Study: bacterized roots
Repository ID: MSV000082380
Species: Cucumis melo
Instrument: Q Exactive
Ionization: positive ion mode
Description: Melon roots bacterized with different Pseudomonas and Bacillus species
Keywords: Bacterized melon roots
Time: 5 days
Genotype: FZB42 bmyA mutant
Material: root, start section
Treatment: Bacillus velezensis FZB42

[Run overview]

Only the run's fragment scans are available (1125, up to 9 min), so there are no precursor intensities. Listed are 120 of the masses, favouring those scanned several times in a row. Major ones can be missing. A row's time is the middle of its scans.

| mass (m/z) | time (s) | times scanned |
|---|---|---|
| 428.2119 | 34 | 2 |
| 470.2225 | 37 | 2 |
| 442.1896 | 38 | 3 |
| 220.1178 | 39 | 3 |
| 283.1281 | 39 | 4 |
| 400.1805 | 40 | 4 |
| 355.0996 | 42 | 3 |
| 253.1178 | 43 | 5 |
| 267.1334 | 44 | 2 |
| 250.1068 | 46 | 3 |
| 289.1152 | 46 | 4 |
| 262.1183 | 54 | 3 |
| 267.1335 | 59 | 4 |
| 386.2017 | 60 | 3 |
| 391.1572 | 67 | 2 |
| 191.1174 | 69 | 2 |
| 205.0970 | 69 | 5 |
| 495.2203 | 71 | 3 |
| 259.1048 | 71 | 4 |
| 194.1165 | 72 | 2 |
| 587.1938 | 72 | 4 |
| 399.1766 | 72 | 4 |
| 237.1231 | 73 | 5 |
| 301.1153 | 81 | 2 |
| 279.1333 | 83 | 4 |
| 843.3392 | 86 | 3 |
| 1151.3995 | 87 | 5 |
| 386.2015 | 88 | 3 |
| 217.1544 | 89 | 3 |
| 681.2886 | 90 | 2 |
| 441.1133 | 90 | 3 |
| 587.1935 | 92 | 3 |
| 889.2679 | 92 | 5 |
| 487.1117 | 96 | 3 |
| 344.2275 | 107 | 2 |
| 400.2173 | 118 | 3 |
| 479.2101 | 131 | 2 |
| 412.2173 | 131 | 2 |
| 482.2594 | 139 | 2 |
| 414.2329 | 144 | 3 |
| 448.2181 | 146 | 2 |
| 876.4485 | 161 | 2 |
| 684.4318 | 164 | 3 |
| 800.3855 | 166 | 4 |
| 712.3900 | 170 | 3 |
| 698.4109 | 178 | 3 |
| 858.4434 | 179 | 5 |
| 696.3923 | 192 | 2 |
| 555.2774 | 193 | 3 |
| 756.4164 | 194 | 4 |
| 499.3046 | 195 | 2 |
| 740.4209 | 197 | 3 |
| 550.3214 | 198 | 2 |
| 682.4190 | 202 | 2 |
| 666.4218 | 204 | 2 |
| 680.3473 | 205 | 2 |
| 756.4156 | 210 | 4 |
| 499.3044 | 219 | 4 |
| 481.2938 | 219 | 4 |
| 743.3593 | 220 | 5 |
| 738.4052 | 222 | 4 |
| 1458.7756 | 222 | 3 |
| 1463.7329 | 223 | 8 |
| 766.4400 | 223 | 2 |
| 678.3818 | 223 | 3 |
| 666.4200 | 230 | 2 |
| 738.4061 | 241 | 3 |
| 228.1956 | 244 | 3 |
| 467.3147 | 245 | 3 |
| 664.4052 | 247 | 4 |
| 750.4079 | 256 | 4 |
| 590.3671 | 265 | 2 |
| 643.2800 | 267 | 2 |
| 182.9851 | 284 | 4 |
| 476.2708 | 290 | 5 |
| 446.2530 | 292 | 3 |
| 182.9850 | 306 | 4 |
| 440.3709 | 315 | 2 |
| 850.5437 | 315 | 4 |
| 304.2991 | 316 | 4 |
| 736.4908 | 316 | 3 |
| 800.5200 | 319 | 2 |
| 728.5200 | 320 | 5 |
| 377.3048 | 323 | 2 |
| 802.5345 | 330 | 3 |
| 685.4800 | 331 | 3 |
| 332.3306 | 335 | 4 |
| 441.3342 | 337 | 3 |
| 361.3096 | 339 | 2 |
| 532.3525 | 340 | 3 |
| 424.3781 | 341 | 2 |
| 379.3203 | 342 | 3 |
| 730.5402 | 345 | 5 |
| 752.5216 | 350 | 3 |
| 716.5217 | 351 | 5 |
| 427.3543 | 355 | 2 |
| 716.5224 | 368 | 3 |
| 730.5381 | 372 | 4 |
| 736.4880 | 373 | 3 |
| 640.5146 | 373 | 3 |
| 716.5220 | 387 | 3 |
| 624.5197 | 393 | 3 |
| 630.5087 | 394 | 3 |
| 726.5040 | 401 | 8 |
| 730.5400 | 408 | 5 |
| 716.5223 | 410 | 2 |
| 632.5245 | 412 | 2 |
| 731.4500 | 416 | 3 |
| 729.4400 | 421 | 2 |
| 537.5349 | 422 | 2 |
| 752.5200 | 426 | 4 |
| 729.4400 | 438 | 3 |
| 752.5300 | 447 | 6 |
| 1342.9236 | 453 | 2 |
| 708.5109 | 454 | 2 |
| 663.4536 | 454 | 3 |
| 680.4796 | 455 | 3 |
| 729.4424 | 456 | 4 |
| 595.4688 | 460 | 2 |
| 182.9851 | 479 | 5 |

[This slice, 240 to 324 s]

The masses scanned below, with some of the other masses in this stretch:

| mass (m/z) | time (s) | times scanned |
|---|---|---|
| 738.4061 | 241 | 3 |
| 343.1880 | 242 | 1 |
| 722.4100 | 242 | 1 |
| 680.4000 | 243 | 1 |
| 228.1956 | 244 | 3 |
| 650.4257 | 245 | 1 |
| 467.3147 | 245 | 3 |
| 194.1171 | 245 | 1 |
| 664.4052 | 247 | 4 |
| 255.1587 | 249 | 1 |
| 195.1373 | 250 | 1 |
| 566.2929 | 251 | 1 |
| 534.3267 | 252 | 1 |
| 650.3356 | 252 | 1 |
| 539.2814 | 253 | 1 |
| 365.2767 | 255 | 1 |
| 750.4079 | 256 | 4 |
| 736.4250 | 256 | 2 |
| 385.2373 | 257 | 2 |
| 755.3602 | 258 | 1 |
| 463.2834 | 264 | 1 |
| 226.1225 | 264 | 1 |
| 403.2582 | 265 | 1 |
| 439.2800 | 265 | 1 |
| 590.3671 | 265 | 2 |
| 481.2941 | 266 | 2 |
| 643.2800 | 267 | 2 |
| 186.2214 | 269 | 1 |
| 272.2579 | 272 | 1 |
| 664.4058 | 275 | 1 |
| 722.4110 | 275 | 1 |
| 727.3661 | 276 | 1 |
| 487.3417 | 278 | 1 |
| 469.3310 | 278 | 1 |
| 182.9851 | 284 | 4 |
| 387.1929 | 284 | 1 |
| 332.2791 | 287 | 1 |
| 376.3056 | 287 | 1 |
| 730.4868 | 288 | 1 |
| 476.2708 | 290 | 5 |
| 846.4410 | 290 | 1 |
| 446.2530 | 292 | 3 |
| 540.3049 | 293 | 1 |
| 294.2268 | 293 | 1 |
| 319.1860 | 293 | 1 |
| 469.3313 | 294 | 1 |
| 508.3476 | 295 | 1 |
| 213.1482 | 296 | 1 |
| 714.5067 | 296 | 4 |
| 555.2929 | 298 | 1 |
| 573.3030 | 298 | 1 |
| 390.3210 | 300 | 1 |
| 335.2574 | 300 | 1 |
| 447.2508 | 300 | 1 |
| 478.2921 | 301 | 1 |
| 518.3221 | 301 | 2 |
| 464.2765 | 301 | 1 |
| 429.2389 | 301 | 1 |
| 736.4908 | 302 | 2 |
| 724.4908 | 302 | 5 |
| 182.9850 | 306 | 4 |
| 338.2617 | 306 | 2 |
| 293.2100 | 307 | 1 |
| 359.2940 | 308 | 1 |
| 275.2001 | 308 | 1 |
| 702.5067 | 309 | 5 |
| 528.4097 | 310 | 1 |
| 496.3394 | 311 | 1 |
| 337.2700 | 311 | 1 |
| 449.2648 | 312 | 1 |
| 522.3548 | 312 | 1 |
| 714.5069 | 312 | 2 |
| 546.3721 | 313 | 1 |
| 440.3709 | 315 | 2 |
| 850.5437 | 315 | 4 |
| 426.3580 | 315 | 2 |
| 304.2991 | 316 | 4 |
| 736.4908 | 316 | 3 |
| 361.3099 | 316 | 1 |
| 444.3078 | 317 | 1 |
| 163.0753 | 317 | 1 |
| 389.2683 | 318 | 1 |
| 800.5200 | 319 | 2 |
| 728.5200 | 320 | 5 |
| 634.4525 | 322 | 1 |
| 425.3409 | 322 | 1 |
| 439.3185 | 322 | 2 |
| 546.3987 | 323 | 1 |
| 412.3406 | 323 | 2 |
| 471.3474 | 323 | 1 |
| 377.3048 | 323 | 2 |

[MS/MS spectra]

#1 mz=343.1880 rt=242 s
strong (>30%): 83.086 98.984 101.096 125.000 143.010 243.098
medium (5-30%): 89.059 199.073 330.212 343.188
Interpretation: [M+H]+ of C14H31O7P; best candidate, uncertain: bis(2-butoxyethyl) 2-hydroxyethyl phosphate, CCCCOCCOP(=O)(OCCO)OCCOCCCC. Class: Organic phosphoric acids and derivatives.
Structure candidates for C14H31O7P [M+H]+, most likely first:
0.63 bis(2-butoxyethyl) 2-hydroxyethyl phosphate, CCCCOCCOP(=O)(OCCO)OCCOCCCC
0.05 CCCCOCCOCCOP(=O)(O)OCCOCCCC (in silico)
0.32 none of these
Peak formulas, by exact mass:
343.188: C14H32O7P+ precursor
243.098: C8H20O6P+
199.073: C6H16O5P+
143.010: C2H8O5P+
125.000: C2H6O4P+
101.096: C6H13O+
98.984: H4O4P+
89.059: C4H9O2+
83.086: C6H11+

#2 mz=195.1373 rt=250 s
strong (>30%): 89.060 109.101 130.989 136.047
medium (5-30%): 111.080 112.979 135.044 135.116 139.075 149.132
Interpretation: Composition C12H19O2+; not identified further.

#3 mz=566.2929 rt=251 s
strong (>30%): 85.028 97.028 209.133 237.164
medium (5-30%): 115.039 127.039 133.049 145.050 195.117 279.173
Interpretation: Low-mass fragments fit 127.039 C6H7O3+, 115.039 C5H7O3+, 97.028 C5H5O2+, 85.028 C4H5O2+. Tentative formulas, best first: C27H45NNaO10+, score 0.34; C22H49NO13P+, score 0.31; C29H44NO10+, score 0.08. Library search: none.

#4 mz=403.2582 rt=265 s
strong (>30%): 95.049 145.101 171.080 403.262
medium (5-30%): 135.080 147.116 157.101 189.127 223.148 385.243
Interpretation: Low-mass fragments fit 157.101 C12H13+, 147.116 C11H15+, 145.101 C11H13+, 135.080 C9H11O+, 95.049 C6H7O+. No confident formula. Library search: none.

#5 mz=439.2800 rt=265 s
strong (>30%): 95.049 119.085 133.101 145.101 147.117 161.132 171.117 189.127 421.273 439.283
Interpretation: Low-mass fragments fit 171.117 C13H15+, 161.132 C12H17+, 147.117 C11H15+, 145.101 C11H13+, 133.101 C10H13+, 119.085 C9H11+, 95.049 C6H7O+. Tentative formulas, best first: C21H44O7P+, score 0.29. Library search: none.

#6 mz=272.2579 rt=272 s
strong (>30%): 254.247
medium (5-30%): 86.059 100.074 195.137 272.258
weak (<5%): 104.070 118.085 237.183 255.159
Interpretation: Likely formula C16H33NO2 ([M+H]+, ion C16H34NO2+).
Structure candidates for C16H33NO2 [M+H]+, most likely first:
0.11 CCCCCCCCCCCCN1CCOC(O)C1 (in silico)
0.89 none of these
Peak formulas, by exact mass:
272.258: C16H34NO2+ precursor
254.247: C16H32NO+ (loss of H2O)

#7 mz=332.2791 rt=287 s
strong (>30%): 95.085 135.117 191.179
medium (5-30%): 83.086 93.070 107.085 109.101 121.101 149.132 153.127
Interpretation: Likely formula C18H34O4 ([M+NH4]+, ion C18H38NO4+).
Structure candidates for C18H34O4 [M+NH4]+, most likely first:
0.29 CC(C)CC(C)(C#CC(C)(CC(C)C)OCCO)OCCO
0.71 none of these
Peak formulas, by exact mass:
153.127: C10H17O+
149.132: C11H17+
135.117: C10H15+
121.101: C9H13+
109.101: C8H13+
107.085: C8H11+
95.085: C7H11+
93.070: C7H9+
83.086: C6H11+

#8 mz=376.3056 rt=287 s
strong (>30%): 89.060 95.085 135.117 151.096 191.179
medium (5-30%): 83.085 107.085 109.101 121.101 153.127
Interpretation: Likely formula C20H38O5 ([M+NH4]+, ion C20H42NO5+).
Peak formulas, by exact mass:
191.179: C14H23+
153.127: C10H17O+
151.096: C6H15O4+
135.117: C10H15+
121.101: C9H13+
109.101: C8H13+
107.085: C8H11+
95.085: C7H11+
83.085: C6H11+

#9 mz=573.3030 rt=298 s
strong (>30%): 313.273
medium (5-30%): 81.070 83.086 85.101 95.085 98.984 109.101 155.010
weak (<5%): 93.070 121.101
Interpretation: A weak lead: LPI 16:0, C25H49O12P, [M+H]+. This ion alone may not settle the call.
Peak formulas, by exact mass:
313.273: C19H37O3+
155.010: C3H8O5P+
121.101: C9H13+
109.101: C8H13+
98.984: H4O4P+
95.085: C7H11+
93.070: C7H9+
85.101: C6H13+
83.086: C6H11+
81.070: C6H9+

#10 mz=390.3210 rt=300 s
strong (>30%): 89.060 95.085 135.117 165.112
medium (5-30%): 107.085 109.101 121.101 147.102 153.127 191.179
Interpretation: Likely formula C21H40O5 ([M+NH4]+, ion C21H44NO5+).
Peak formulas, by exact mass:
191.179: C14H23+
165.112: C7H17O4+
153.127: C10H17O+
147.102: C7H15O3+
135.117: C10H15+
121.101: C9H13+
109.101: C8H13+
107.085: C8H11+
95.085: C7H11+

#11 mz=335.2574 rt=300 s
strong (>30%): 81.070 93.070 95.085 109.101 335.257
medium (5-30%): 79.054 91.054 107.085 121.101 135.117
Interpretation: Composition C21H35O3+; not identified further.
Peak formulas, by exact mass:
335.257: C21H35O3+ precursor
135.117: C10H15+
121.101: C9H13+
109.101: C8H13+
107.085: C8H11+
95.085: C7H11+
93.070: C7H9+
91.054: C7H7+
81.070: C6H9+
79.054: C6H7+

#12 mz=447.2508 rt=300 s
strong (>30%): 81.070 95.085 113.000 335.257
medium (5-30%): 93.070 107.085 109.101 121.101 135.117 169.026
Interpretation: Likely formula C22H39O7P ([M+H]+, ion C22H40O7P+). Class: Glycerophospholipids.
Structure candidates for C22H39O7P [M+H]+, most likely first:
0.11 CCC=CCC=CCC=CCCCCCCCC(=O)OCC(O)COP(=O)(O)OC (in silico)
0.04 CCC=CCC=CCC=CCCCCCCCC(=O)OC(CO)COP(=O)(O)OC (in silico)
0.85 none of these
Peak formulas, by exact mass:
335.257: C21H35O3+
169.026: C4H10O5P+
135.117: C10H15+
121.101: C9H13+
113.000: CH6O4P+
109.101: C8H13+
107.085: C8H11+
95.085: C7H11+
93.070: C7H9+
81.070: C6H9+

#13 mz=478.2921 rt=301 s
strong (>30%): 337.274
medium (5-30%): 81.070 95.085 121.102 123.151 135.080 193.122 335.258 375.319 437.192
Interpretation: LPE 18:2, C23H44NO7P, [M+H]+; lysophosphatidylethanolamine by its class-specific fragments. Double-bond position and branching are not determined.
Peak formulas, by exact mass:
337.274: C21H37O3+
335.258: C21H35O3+
193.122: C12H17O2+
135.080: C9H11O+
121.102: C9H13+
95.085: C7H11+
81.070: C6H9+

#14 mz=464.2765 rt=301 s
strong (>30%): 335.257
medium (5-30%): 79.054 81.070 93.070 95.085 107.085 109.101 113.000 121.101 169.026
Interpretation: Comes out with scan 12, and together they fit one molecule, C22H39O7P, as [M+H]+ there and [M+NH4]+ here. That would make the ion C22H43NO7P+.
Structure candidates for C22H39O7P [M+NH4]+, most likely first:
0.16 CCC=CCC=CCC=CCCCCCCCC(=O)OCC(O)COP(=O)(O)OC (in silico)
0.03 CCC=CCC=CCC=CCCCCCCCC(=O)OC(CO)COP(=O)(O)OC (in silico)
0.81 none of these
Peak formulas, by exact mass:
335.257: C21H35O3+
169.026: C4H10O5P+
121.101: C9H13+
113.000: CH6O4P+
109.101: C8H13+
107.085: C8H11+
95.085: C7H11+
93.070: C7H9+
81.070: C6H9+
79.054: C6H7+

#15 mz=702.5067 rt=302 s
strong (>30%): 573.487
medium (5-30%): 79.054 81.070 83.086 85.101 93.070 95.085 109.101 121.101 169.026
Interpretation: Composition C38H73NO8P+; not identified further. Class: Glycerophospholipids.
Peak formulas, by exact mass:
573.487: C37H65O4+
169.026: C4H10O5P+
121.101: C9H13+
109.101: C8H13+
95.085: C7H11+
93.070: C7H9+
85.101: C6H13+
83.086: C6H11+
81.070: C6H9+
79.054: C6H7+

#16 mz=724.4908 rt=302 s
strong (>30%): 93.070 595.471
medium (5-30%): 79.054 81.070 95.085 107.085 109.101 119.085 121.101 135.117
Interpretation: Composition C38H72NNaO8P+; not identified further. This ion alone may not settle the call.
Peak formulas, by exact mass:
135.117: C10H15+
121.101: C9H13+
119.085: C9H11+
109.101: C8H13+
107.085: C8H11+
95.085: C7H11+
93.070: C7H9+
81.070: C6H9+
79.054: C6H7+

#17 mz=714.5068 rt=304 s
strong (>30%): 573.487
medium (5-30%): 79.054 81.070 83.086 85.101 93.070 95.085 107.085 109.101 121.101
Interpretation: Level 3: PE 34:3 | C39H72NO8P | [M+H]+.
Peak formulas, by exact mass:
573.487: C37H65O4+
121.101: C9H13+
109.101: C8H13+
107.085: C8H11+
95.085: C7H11+
93.070: C7H9+
85.101: C6H13+
83.086: C6H11+
81.070: C6H9+
79.054: C6H7+

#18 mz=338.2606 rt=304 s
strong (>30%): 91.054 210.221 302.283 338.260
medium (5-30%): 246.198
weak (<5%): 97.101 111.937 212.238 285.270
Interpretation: Composition C21H37ClN+; not identified further. Class: Benzene and substituted derivatives.
Peak formulas, by exact mass:
338.260: C21H37ClN+ precursor
302.283: C21H36N+ (loss of HCl)
246.198: C14H29ClN+ (loss of C7H8)
210.221: C14H28N+
91.054: C7H7+

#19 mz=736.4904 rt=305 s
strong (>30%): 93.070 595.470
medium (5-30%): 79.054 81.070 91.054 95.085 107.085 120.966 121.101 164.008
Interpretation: phosphatidylethanolamine; PE 36:6; C41H70NO8P; [M+H]+. Only the total of carbons and double bonds is known.
Peak formulas, by exact mass:
121.101: C9H13+
107.085: C8H11+
95.085: C7H11+
93.070: C7H9+
91.054: C7H7+
81.070: C6H9+
79.054: C6H7+

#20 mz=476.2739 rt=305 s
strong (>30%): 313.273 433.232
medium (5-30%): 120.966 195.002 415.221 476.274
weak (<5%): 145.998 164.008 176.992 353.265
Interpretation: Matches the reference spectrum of LPE 16:0: C21H44NO7P, ion [M+Na]+. Class: lysophosphatidylethanolamine.
Peak formulas, by exact mass:
476.274: C21H44NNaO7P+ precursor
433.232: C19H39NaO7P+ (loss of C2H5N)
415.221: C19H37NaO6P+ (loss of C2H7NO)
353.265: C19H38NaO4+
313.273: C19H37O3+
195.002: C3H9NaO6P+
176.992: C3H7NaO5P+
164.008: C2H8NNaO4P+
145.998: C2H6NNaO3P+

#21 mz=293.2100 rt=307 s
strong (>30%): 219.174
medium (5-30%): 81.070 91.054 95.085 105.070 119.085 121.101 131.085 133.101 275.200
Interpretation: Composition C18H29O3+; not identified further.
Peak formulas, by exact mass:
275.200: C18H27O2+ (loss of H2O)
219.174: C15H23O+ (loss of C3H6O2)
133.101: C10H13+
131.085: C10H11+
121.101: C9H13+
119.085: C9H11+
105.070: C8H9+
95.085: C7H11+
91.054: C7H7+
81.070: C6H9+

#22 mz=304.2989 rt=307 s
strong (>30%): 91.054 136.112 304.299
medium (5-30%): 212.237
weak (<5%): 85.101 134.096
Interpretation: Likely formula C21H38N ([M]+, ion C21H38N+). Class: Benzene and substituted derivatives.
Peak formulas, by exact mass:
304.299: C21H38N+ precursor
212.237: C14H30N+ (loss of C7H8)
136.112: C9H14N+
91.054: C7H7+

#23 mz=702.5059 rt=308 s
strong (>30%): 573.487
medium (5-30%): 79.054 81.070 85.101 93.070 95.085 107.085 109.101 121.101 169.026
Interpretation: Composition C38H73NO8P+; not identified further. Class: Glycerophospholipids.
Peak formulas, by exact mass:
573.487: C37H65O4+
169.026: C4H10O5P+
121.101: C9H13+
109.101: C8H13+
107.085: C8H11+
95.085: C7H11+
93.070: C7H9+
85.101: C6H13+
81.070: C6H9+
79.054: C6H7+

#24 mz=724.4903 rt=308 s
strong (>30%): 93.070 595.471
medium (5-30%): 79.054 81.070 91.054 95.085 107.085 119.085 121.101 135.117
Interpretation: Composition C38H72NNaO8P+; not identified further. This ion alone may not settle the call.
Peak formulas, by exact mass:
135.117: C10H15+
121.101: C9H13+
119.085: C9H11+
107.085: C8H11+
95.085: C7H11+
93.070: C7H9+
91.054: C7H7+
81.070: C6H9+
79.054: C6H7+

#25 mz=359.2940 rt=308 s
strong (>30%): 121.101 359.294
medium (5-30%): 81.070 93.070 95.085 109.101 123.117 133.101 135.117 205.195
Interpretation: Composition C24H39O2+; not identified further. Class: Steroids and steroid derivatives.
Peak formulas, by exact mass:
359.294: C24H39O2+ precursor
205.195: C15H25+
135.117: C10H15+
133.101: C10H13+
123.117: C9H15+
121.101: C9H13+
109.101: C8H13+
95.085: C7H11+
93.070: C7H9+
81.070: C6H9+

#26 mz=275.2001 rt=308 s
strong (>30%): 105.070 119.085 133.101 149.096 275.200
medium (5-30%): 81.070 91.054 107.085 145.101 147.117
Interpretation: Composition C18H27O2+; not identified further. Class: Fatty Acyls.
Peak formulas, by exact mass:
275.200: C18H27O2+ precursor
149.096: C10H13O+
147.117: C11H15+
145.101: C11H13+
133.101: C10H13+
119.085: C9H11+
107.085: C8H11+
105.070: C8H9+
91.054: C7H7+
81.070: C6H9+

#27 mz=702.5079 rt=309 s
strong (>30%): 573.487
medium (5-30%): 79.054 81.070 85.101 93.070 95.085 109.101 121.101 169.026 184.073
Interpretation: Composition C38H73NO8P+; not identified further. Class: Glycerophospholipids.
Peak formulas, by exact mass:
573.487: C37H65O4+
184.073: C5H15NO4P+
169.026: C4H10O5P+
121.101: C9H13+
109.101: C8H13+
95.085: C7H11+
93.070: C7H9+
85.101: C6H13+
81.070: C6H9+
79.054: C6H7+

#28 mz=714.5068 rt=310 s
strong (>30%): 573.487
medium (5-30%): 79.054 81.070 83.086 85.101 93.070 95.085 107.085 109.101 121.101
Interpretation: phosphatidylethanolamine; PE 34:3; C39H72NO8P; [M+H]+. Sum composition; the individual chains are not resolved.
Peak formulas, by exact mass:
573.487: C37H65O4+
121.101: C9H13+
109.101: C8H13+
107.085: C8H11+
95.085: C7H11+
93.070: C7H9+
85.101: C6H13+
83.086: C6H11+
81.070: C6H9+
79.054: C6H7+

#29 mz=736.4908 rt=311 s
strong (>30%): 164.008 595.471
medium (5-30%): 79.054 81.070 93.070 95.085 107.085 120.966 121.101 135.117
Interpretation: phosphatidylethanolamine; PE 36:6; C41H70NO8P; [M+H]+. Sum composition; the individual chains are not resolved.
Peak formulas, by exact mass:
595.471: C39H63O4+
135.117: C10H15+
121.101: C9H13+
107.085: C8H11+
95.085: C7H11+
93.070: C7H9+
81.070: C6H9+
79.054: C6H7+

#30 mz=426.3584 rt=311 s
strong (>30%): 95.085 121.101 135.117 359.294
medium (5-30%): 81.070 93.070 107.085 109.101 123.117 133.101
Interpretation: Composition C25H48NO4+; not identified further.
Peak formulas, by exact mass:
359.294: C24H39O2+
135.117: C10H15+
133.101: C10H13+
123.117: C9H15+
121.101: C9H13+
109.101: C8H13+
107.085: C8H11+
95.085: C7H11+
93.070: C7H9+
81.070: C6H9+

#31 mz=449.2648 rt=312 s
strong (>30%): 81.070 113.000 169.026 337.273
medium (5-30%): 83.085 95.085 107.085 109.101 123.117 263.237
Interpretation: Likely formula C22H41O7P ([M+H]+, ion C22H42O7P+). Class: Glycerophospholipids.
Structure candidates for C22H41O7P [M+H]+, most likely first:
0.44 CCCCCC=CCC=CCCCCCCCC(=O)OCC(O)COP(=O)(O)OC
0.05 CCCCCC=CCC=CCCCCCCCC(=O)OC(CO)COP(=O)(O)OC (in silico)
0.51 none of these
Peak formulas, by exact mass:
337.273: C21H37O3+
263.237: C18H31O+
169.026: C4H10O5P+
123.117: C9H15+
113.000: CH6O4P+
109.101: C8H13+
107.085: C8H11+
95.085: C7H11+
83.085: C6H11+
81.070: C6H9+

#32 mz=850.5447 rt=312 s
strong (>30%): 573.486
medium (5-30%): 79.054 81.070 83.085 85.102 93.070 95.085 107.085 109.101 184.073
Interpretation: PI 34:3, C43H77O13P, [M+NH4]+; phosphatidylinositol by its class-specific fragments. Only the total of carbons and double bonds is known.
Peak formulas, by exact mass:
573.486: C37H65O4+
109.101: C8H13+
107.085: C8H11+
95.085: C7H11+
93.070: C7H9+
85.102: C6H13+
83.085: C6H11+
81.070: C6H9+
79.054: C6H7+

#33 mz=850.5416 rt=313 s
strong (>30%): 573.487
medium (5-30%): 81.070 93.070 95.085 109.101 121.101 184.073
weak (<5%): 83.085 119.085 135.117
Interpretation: phosphatidylinositol; PI 34:3; C43H77O13P; [M+NH4]+. Only the total of carbons and double bonds is known.
Peak formulas, by exact mass:
573.487: C37H65O4+
135.117: C10H15+
121.101: C9H13+
109.101: C8H13+
95.085: C7H11+
93.070: C7H9+
81.070: C6H9+

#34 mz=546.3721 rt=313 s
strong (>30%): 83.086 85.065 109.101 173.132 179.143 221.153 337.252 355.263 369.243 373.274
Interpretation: Low-mass fragments fit 173.132 C13H17+, 109.101 C8H13+, 85.065 C5H9O+, 83.086 C6H11+. Tentative formulas, best first: C31H52N3O3S+, score 0.43. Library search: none.

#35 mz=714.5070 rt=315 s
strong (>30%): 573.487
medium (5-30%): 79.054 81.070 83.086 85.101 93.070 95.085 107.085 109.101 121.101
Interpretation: Lipid: PE 34:3 (C39H72NO8P, [M+H]+).
Peak formulas, by exact mass:
573.487: C37H65O4+
121.101: C9H13+
109.101: C8H13+
107.085: C8H11+
95.085: C7H11+
93.070: C7H9+
85.101: C6H13+
83.086: C6H11+
81.070: C6H9+
79.054: C6H7+

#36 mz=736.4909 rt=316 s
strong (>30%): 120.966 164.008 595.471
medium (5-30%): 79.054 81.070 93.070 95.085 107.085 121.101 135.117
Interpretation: Composition C41H71NO8P+; not identified further. Class: Glycerophospholipids.
Peak formulas, by exact mass:
595.471: C39H63O4+
135.117: C10H15+
121.101: C9H13+
107.085: C8H11+
95.085: C7H11+
93.070: C7H9+
81.070: C6H9+
79.054: C6H7+

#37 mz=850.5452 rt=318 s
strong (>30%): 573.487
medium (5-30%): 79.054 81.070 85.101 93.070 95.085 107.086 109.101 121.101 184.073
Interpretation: Level 3: PI 34:3 | C43H77O13P | [M+NH4]+.
Peak formulas, by exact mass:
573.487: C37H65O4+
121.101: C9H13+
109.101: C8H13+
107.086: C8H11+
95.085: C7H11+
93.070: C7H9+
85.101: C6H13+
81.070: C6H9+
79.054: C6H7+

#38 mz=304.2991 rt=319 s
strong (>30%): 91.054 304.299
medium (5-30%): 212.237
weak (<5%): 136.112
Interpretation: Composition C21H38N+; not identified further. Class: Benzene and substituted derivatives.
Peak formulas, by exact mass:
304.299: C21H38N+ precursor
212.237: C14H30N+ (loss of C7H8)
91.054: C7H7+

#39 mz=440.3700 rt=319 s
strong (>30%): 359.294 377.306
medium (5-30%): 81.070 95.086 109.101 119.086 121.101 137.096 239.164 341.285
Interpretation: Low-mass fragments fit 121.101 C9H13+, 119.086 C9H11+, 109.101 C8H13+, 95.086 C7H11+, 81.070 C6H9+. No confident formula. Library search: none.

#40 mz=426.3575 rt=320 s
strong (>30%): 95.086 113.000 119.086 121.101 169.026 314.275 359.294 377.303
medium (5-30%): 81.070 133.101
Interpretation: Best ion formula, uncertain: C25H48NO4+.
Peak formulas, by exact mass:
377.303: C24H41O3+
359.294: C24H39O2+
133.101: C10H13+
121.101: C9H13+
119.086: C9H11+
95.086: C7H11+
81.070: C6H9+

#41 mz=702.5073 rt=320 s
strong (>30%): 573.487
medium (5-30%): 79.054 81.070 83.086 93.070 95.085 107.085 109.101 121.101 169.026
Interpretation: Composition C38H73NO8P+; not identified further. Class: Glycerophospholipids.
Peak formulas, by exact mass:
573.487: C37H65O4+
169.026: C4H10O5P+
121.101: C9H13+
109.101: C8H13+
107.085: C8H11+
95.085: C7H11+
93.070: C7H9+
83.086: C6H11+
81.070: C6H9+
79.054: C6H7+

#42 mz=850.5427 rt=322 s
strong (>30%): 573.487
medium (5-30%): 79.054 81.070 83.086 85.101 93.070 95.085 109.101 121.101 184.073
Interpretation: Composition C43H81NO13P+; not identified further. Class: Glycerophospholipids.
Peak formulas, by exact mass:
573.487: C37H65O4+
184.073: C5H15NO4P+
121.101: C9H13+
109.101: C8H13+
95.085: C7H11+
93.070: C7H9+
85.101: C6H13+
83.086: C6H11+
81.070: C6H9+
79.054: C6H7+

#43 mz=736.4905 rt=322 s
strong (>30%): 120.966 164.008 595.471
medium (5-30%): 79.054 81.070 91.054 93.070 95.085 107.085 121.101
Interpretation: [M+H]+ of PE 36:6, C41H70NO8P (rule-based lipid annotation). Only the total of carbons and double bonds is known.
Peak formulas, by exact mass:
595.471: C39H63O4+
121.101: C9H13+
107.085: C8H11+
95.085: C7H11+
93.070: C7H9+
91.054: C7H7+
81.070: C6H9+
79.054: C6H7+

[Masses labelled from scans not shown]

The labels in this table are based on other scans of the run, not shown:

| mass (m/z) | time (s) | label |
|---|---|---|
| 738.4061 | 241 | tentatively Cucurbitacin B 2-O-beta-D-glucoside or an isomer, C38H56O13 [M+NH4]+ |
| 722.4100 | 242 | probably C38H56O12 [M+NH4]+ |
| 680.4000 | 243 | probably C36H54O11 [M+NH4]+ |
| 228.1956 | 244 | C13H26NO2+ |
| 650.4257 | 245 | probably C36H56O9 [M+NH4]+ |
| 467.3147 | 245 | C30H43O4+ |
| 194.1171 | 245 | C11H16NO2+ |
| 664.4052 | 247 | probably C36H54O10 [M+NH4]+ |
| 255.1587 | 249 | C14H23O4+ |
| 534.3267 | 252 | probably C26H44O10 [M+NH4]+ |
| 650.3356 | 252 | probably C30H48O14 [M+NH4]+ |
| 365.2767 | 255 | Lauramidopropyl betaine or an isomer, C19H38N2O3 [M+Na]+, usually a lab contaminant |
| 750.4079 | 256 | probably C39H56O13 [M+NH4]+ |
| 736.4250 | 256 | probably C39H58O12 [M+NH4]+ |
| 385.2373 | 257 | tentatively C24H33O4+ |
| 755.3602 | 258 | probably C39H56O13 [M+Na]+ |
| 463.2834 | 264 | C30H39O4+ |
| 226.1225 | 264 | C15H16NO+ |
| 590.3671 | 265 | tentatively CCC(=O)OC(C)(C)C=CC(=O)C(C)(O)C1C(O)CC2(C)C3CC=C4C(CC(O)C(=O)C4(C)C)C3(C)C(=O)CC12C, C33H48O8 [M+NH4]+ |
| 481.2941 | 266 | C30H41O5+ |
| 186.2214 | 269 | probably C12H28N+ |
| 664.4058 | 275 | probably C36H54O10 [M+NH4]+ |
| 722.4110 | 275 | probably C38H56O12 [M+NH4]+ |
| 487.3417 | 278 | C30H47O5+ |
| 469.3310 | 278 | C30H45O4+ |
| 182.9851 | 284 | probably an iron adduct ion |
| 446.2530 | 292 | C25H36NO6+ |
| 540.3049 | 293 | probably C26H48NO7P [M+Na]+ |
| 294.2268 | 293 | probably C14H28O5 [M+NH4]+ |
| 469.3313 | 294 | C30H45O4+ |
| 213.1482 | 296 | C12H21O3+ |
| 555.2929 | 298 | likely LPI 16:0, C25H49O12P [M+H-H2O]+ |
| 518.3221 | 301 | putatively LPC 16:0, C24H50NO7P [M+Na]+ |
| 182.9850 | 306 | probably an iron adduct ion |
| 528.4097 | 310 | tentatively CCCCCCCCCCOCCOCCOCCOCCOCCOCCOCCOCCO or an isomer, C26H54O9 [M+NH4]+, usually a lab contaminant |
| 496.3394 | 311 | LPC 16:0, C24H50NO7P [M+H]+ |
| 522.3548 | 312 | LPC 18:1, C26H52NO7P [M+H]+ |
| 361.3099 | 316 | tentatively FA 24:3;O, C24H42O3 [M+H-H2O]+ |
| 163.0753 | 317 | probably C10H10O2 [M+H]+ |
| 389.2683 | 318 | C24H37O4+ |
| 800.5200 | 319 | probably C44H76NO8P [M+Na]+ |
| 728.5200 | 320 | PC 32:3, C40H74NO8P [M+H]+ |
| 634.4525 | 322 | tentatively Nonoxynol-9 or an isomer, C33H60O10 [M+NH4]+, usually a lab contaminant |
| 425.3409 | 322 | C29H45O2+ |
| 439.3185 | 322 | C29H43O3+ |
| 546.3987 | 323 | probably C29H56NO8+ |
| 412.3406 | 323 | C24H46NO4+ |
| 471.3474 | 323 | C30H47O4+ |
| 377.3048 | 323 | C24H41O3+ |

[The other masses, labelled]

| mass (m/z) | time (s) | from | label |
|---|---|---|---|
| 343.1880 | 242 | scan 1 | tentatively bis(2-butoxyethyl) 2-hydroxyethyl phosphate, C14H31O7P [M+H]+, usually a lab contaminant |
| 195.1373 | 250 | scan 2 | probably C12H19O2+ |
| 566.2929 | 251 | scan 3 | not assigned |
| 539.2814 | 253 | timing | probably [M+Na]+ of the molecule that gives 534.3267 (C26H44O10) |
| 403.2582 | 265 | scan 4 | not assigned |
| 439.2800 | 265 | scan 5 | not assigned |
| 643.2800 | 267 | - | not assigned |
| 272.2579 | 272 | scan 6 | probably C16H33NO2 [M+H]+ |
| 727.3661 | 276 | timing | probably [M+Na]+ of the molecule that gives 722.4110 (C38H56O12) |
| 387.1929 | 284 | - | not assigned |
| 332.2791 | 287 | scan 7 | probably C18H34O4 [M+NH4]+ |
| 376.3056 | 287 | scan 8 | probably C20H38O5 [M+NH4]+ |
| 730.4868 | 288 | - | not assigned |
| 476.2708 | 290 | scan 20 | putatively LPE 16:0, C21H44NO7P [M+Na]+ |
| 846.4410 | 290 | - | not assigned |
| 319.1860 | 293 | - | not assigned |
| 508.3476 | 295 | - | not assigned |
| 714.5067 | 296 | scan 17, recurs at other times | PE 34:3, C39H72NO8P [M+H]+ (perhaps background, or a peak's tail) |
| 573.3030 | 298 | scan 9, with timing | probably [M+H]+ of the molecule that gives 555.2929 (likely LPI 16:0) |
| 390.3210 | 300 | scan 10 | probably C21H40O5 [M+NH4]+ |
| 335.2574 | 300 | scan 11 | C21H35O3+ |
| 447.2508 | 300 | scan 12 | probably C22H39O7P [M+H]+ |
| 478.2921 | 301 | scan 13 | LPE 18:2, C23H44NO7P [M+H]+ |
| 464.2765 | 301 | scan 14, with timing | probably [M+NH4]+ of the molecule that gives 447.2508 (C22H39O7P) |
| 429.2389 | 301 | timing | probably [M+H-H2O]+ of the molecule that gives 447.2508 (C22H39O7P) |
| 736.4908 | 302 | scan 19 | PE 36:6, C41H70NO8P [M+H]+ |
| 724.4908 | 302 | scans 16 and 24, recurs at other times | probably C38H72NNaO8P+ (perhaps background, or a peak's tail) |
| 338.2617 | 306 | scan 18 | C21H37ClN+ |
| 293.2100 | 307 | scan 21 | C18H29O3+ |
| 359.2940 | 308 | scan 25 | C24H39O2+ |
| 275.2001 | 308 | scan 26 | C18H27O2+ |
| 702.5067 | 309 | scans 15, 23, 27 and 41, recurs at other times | C38H73NO8P+ (perhaps background, or a peak's tail) |
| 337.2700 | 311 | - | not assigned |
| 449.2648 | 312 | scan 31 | probably C22H41O7P [M+H]+ |
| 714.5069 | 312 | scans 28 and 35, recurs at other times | PE 34:3, C39H72NO8P [M+H]+ (perhaps background, or a peak's tail) |
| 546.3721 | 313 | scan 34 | not assigned |
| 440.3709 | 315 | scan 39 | not assigned |
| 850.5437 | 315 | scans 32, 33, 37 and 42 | PI 34:3, C43H77O13P [M+NH4]+ |
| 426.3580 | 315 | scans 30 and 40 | C25H48NO4+ |
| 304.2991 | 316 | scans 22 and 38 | probably C21H38N [M]+ |
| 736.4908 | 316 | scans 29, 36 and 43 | PE 36:6, C41H70NO8P [M+H]+ |
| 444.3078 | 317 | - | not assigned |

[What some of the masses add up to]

- At 252 s, 2 masses probably come from one molecule, C26H44O10: 534.3267 [M+NH4]+ and 539.2814 [M+Na]+.
- At 275 s, 2 masses probably come from one molecule, C38H56O12: 722.4110 [M+NH4]+ and 727.3661 [M+Na]+.
- At 298 s, 2 masses probably come from one molecule, likely LPI 16:0 (C25H49O12P): 555.2929 [M+H-H2O]+ and 573.3030 [M+H]+.
- At 300 s, 3 masses probably come from one molecule, C22H39O7P: 447.2508 [M+H]+, 464.2765 [M+NH4]+ and 429.2389 [M+H-H2O]+.